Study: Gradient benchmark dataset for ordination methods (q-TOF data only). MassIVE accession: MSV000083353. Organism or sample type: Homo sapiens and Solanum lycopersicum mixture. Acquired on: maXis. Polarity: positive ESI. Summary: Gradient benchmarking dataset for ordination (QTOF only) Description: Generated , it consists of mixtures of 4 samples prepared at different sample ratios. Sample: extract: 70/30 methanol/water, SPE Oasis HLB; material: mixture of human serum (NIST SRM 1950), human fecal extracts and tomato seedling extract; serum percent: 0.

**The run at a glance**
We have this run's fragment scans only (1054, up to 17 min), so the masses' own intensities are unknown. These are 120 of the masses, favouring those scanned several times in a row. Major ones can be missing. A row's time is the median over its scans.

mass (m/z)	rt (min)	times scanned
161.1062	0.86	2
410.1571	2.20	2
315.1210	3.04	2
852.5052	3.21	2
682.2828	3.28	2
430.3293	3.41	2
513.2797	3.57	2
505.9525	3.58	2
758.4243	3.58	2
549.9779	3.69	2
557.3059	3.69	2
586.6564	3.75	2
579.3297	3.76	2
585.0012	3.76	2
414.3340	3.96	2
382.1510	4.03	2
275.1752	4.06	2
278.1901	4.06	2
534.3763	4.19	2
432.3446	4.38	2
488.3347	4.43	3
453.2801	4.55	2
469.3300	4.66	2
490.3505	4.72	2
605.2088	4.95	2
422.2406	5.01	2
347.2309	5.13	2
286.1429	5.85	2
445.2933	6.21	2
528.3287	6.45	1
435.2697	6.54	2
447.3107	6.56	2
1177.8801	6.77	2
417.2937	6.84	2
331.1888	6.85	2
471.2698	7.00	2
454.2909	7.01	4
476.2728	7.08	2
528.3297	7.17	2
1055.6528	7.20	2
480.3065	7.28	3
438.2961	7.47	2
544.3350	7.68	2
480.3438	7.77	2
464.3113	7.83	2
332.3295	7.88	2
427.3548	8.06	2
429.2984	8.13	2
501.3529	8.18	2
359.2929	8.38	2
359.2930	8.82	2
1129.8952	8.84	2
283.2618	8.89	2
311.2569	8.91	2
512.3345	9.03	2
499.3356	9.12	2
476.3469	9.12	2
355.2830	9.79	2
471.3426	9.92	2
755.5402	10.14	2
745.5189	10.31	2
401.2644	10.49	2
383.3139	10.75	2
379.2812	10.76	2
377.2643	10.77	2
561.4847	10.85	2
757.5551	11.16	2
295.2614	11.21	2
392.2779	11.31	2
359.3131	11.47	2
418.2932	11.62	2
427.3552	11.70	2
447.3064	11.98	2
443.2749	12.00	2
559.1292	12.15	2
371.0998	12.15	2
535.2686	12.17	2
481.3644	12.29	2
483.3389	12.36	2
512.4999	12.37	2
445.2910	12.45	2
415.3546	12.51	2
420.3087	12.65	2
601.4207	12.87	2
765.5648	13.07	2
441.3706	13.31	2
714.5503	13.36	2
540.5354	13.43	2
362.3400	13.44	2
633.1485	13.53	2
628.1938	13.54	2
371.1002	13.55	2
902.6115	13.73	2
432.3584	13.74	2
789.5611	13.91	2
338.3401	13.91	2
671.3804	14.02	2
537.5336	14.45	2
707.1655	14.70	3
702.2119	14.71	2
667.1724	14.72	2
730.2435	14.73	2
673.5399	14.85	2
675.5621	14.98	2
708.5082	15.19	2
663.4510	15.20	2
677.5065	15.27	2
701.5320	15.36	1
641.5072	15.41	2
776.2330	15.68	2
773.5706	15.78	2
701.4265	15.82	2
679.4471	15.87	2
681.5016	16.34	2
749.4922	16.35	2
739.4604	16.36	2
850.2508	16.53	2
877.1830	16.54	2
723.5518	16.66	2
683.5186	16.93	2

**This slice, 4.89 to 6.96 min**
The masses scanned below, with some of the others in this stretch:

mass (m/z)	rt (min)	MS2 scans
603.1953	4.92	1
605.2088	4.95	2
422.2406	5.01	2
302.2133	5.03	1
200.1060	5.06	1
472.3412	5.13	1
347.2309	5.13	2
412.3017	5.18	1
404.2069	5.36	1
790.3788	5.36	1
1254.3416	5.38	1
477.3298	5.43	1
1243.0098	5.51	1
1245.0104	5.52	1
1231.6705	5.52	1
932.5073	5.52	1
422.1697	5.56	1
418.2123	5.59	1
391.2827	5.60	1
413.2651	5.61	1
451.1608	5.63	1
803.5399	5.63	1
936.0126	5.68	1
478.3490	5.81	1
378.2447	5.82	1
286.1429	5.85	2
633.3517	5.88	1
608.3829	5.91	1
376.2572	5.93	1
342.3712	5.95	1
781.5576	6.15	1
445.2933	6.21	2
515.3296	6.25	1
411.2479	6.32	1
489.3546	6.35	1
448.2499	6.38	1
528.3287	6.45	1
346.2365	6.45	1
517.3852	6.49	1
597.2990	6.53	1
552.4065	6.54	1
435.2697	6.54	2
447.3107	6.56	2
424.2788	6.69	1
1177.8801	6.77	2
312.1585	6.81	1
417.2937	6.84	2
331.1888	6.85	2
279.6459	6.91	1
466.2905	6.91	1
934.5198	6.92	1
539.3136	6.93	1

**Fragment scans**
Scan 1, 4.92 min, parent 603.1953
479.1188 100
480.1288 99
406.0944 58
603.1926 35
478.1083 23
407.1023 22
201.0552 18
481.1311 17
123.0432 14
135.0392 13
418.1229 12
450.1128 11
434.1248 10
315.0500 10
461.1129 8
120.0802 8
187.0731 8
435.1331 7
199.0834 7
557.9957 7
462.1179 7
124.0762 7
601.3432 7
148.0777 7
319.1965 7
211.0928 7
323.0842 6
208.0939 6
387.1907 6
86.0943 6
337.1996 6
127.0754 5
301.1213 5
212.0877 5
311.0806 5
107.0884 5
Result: By mass alone: 127.0754 C7H11O2+, 124.0762 C7H10NO+, 120.0802 C8H10N+.

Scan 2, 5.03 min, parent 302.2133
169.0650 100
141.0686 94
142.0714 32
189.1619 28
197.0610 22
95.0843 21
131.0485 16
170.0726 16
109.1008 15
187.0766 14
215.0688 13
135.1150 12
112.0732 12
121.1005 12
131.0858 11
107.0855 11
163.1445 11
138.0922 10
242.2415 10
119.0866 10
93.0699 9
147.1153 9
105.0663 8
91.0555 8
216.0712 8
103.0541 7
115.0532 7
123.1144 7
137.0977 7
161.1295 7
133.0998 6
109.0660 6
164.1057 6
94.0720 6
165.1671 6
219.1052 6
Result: By mass alone: 131.0858 C10H11+, 109.1008 C8H13+, 107.0855 C8H11+, 93.0699 C7H9+.

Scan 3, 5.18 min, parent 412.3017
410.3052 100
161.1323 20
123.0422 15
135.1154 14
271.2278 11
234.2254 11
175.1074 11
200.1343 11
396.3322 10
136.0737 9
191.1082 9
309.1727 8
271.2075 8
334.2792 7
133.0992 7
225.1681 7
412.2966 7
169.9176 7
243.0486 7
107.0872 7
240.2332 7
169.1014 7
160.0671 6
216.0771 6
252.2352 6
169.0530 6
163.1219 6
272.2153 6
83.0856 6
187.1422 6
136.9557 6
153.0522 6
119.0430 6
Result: By mass alone: 169.1014 C13H13+, 163.1219 C10H15N2+, 161.1323 C12H17+, 83.0856 C6H11+.

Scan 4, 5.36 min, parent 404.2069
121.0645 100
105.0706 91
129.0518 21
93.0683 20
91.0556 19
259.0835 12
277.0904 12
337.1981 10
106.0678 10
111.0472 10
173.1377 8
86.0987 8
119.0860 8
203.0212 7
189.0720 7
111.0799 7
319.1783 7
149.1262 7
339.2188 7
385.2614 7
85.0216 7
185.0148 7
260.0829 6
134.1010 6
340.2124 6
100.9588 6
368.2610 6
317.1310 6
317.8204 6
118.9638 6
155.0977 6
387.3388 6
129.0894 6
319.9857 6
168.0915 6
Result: Fragments: 121.0645 C8H9O+, 119.0860 C9H11+, 111.0799 C7H11O+, 105.0706 C8H9+. Composition C23H26N5O2+; not identified further. Confidence 0.92.

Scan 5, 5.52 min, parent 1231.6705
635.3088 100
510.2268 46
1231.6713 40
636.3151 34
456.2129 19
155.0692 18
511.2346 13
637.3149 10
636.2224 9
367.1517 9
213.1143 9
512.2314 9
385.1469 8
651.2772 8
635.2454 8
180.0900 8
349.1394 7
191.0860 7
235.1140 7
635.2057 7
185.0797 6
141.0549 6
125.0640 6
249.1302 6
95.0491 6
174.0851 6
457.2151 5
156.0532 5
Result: By mass alone: 141.0549 C7H9O3+, 95.0491 C6H7O+.

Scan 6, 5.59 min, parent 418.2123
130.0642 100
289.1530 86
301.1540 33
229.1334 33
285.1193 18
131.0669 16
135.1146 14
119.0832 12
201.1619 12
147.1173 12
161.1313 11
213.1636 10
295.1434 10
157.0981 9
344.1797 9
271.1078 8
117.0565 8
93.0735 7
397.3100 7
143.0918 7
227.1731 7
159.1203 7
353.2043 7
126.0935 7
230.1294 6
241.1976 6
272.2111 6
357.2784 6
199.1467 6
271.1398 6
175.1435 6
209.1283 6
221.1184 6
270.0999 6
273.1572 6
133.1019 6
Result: C25H28N3O3+; most likely C25H27N3O3 as [M+H]+. No structure assigned. Confidence 0.87.

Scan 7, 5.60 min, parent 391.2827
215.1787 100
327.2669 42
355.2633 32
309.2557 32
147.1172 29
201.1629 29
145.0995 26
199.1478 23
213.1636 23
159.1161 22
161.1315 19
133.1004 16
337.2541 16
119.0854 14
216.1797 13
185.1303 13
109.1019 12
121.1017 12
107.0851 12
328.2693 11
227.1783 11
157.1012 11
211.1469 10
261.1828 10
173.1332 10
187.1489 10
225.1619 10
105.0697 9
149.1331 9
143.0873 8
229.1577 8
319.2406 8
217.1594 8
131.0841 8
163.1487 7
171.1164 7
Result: Level 2: 12-Ketolithocholic acid | C24H38O4 | [M+H]+ | OC1CCC2(C)C(CCC3C2CC(=O)C2(C)C(C(C)CCC(=O)O)CCC32)C1. Belongs to Lipids and lipid-like molecules > Steroids and steroid derivatives.

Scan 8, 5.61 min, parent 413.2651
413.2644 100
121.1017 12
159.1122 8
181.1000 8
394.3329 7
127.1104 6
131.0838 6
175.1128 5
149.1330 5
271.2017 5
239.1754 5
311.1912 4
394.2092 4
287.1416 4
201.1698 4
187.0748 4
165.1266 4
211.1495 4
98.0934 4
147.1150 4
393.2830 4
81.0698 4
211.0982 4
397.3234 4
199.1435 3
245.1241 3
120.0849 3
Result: Elutes with scan 7, and together they fit one molecule, C24H38O4, as [M+H]+ there and [M+Na]+ here. The ion is then C24H38NaO4+.

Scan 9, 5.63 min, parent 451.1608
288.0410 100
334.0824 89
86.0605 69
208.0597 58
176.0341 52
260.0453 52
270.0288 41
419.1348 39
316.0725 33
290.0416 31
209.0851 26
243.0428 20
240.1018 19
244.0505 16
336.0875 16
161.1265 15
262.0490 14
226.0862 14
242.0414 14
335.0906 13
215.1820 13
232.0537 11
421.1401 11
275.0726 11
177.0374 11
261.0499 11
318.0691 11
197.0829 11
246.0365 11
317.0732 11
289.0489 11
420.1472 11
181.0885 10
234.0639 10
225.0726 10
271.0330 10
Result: Fragment formulas: 334.0824 C17H17ClNO4+, 288.0410 C15H11ClNO3+, 86.0605 C4H8NO+. Tentatively N-acetylamlodipine, CCOC(=O)C1=C(COCCNC(C)=O)NC(C)=C(C(=O)OC)C1c1ccccc1Cl or a related isomer (C22H27ClN2O6, [M+H]+). Confidence 0.51.
Ranked candidates for C22H27ClN2O6 [M+H]+:
0.44 N-acetylamlodipine, CCOC(=O)C1=C(COCCNC(C)=O)NC(C)=C(C(=O)OC)C1c1ccccc1Cl
0.56 not listed

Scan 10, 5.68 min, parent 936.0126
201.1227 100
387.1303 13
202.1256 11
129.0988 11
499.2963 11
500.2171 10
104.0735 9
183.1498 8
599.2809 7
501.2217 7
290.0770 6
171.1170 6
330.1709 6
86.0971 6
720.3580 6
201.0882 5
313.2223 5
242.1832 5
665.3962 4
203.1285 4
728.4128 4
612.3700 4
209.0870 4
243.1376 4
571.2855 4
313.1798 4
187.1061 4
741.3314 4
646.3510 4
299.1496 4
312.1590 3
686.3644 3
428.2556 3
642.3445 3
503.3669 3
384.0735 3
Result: By mass alone: 171.1170 C13H15+, 86.0971 C5H12N+.

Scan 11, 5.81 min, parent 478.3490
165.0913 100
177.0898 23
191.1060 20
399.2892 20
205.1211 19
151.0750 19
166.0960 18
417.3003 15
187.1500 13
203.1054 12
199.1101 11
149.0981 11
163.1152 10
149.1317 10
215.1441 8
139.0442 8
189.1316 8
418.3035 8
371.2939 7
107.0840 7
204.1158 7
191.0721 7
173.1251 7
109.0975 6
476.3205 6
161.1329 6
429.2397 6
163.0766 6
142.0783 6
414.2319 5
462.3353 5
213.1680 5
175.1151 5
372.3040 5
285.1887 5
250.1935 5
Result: Composition C28H48NO5+; not identified further. A better scan would help confirm this. Confidence 0.92.

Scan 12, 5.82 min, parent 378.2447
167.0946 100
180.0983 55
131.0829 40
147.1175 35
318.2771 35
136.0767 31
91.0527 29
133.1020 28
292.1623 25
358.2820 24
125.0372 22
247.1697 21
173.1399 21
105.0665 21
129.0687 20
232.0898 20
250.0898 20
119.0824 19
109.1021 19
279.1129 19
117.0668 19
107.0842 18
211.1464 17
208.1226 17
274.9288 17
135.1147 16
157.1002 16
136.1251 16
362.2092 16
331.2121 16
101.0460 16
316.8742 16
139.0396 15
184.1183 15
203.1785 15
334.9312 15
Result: Assigned ions: 318.2771 C21H36NO+, 147.1175 C11H15+, 133.1020 C10H13+. Ion formula probably C22H36NO2S+.

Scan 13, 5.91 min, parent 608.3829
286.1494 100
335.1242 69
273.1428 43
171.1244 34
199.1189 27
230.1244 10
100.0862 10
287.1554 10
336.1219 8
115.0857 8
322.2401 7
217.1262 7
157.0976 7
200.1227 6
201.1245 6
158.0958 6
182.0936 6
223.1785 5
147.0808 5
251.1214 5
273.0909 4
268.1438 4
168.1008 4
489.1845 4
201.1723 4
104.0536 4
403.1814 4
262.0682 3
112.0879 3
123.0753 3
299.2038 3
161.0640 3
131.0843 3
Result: By mass alone: 158.0958 C11H12N+, 115.0857 C5H11N2O+, 100.0862 C4H10N3+.

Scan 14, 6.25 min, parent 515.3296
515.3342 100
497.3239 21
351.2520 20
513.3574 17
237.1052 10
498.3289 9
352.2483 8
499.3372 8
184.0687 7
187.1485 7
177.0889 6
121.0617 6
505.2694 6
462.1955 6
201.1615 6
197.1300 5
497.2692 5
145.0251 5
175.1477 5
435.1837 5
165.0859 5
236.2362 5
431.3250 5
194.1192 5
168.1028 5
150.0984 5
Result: Ion formula probably C29H48NaO6+. A better scan would help confirm this.

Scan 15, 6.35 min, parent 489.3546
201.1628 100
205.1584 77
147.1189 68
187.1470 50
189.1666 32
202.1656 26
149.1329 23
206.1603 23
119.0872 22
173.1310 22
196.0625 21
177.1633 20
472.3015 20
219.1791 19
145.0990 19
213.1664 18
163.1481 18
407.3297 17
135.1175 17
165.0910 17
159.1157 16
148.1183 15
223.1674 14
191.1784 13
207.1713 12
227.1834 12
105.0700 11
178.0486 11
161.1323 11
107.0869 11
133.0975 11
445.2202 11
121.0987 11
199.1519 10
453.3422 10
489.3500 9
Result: Ion formula probably C30H49O5+. Another ion of the same compound would help confirm this.

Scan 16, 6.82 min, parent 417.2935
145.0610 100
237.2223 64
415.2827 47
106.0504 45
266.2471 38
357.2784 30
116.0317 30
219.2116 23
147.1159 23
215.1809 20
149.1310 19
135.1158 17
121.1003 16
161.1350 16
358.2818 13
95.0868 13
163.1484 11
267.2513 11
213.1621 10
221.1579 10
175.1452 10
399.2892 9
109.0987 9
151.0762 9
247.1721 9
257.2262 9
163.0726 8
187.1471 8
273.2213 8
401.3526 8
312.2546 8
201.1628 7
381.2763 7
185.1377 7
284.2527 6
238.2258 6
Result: By mass alone: 163.1484 C12H19+, 147.1159 C11H15+, 135.1158 C10H15+, 121.1003 C9H13+, 106.0504 C3H8NO3+.

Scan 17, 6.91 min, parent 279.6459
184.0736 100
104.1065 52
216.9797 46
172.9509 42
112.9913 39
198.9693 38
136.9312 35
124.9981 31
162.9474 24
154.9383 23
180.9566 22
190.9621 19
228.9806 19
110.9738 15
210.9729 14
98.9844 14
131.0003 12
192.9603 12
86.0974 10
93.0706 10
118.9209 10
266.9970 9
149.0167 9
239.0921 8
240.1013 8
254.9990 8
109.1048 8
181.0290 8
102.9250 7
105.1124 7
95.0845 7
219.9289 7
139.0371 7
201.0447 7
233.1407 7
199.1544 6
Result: No annotation.

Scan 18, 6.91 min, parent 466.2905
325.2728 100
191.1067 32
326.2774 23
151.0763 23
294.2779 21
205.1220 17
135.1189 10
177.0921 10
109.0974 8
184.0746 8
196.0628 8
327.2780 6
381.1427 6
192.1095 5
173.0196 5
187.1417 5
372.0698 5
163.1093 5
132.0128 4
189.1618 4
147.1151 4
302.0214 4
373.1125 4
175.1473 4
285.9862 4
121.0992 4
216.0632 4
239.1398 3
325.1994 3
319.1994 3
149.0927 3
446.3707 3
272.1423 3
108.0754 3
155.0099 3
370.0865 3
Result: Composition C22H45NO7P+; not identified further. Confidence 0.96. Likely class: Glycerophospholipids. A better scan would help confirm this.

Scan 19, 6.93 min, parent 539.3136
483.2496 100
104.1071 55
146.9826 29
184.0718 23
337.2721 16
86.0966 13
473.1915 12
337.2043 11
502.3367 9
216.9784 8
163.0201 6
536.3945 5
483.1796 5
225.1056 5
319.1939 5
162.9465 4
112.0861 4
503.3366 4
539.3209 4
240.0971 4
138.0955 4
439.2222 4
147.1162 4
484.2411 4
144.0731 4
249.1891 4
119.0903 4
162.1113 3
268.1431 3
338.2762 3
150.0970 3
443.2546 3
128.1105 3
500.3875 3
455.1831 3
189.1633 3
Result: By mass alone: 104.1071 C5H14NO+, 86.0966 C5H12N+.

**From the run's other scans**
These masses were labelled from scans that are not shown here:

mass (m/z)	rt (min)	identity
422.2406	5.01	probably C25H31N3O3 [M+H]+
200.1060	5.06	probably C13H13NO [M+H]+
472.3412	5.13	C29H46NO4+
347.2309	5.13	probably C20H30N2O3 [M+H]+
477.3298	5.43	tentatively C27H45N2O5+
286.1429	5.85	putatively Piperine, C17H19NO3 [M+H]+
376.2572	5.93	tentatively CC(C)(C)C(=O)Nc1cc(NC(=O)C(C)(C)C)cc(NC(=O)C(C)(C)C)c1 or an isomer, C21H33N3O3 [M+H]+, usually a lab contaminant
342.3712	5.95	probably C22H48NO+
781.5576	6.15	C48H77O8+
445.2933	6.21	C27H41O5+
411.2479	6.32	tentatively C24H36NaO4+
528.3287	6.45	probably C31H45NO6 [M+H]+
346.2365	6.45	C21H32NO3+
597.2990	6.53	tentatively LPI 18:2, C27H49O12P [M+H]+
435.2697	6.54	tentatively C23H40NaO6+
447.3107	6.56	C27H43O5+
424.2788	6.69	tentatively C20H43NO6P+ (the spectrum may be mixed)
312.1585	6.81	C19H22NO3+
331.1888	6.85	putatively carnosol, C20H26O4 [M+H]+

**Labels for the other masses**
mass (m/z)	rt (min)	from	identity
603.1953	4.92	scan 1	no label
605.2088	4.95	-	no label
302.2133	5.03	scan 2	no label
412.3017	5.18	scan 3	no label
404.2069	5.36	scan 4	C23H26N5O2+
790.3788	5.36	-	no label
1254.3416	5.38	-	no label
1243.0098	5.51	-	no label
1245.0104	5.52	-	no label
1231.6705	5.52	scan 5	no label
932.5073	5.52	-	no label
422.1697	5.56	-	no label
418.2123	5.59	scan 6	probably C25H27N3O3 [M+H]+
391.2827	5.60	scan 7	putatively 12-Ketolithocholic acid, C24H38O4 [M+H]+
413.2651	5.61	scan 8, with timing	probably [M+Na]+ of the molecule that gives 391.2827 (putatively 12-Ketolithocholic acid)
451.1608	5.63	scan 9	tentatively N-acetylamlodipine or an isomer, C22H27ClN2O6 [M+H]+
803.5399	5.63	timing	probably [2M+Na]+ of the molecule that gives 391.2827 (putatively 12-Ketolithocholic acid)
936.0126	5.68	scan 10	no label
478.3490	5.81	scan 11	probably C28H48NO5+
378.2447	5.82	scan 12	tentatively C22H36NO2S+
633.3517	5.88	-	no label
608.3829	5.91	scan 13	no label
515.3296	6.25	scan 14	tentatively C29H48NaO6+
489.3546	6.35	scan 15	tentatively C30H49O5+
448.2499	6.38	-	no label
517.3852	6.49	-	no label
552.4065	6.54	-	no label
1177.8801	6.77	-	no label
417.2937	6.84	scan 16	no label
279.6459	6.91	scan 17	no label
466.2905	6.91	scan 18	probably C22H45NO7P+
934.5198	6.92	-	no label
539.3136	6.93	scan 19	no label

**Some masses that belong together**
- At 5.60 min, 3 masses probably come from one molecule, putatively 12-Ketolithocholic acid (C24H38O4): 391.2827 [M+H]+, 413.2651 [M+Na]+ and 803.5399 [2M+Na]+.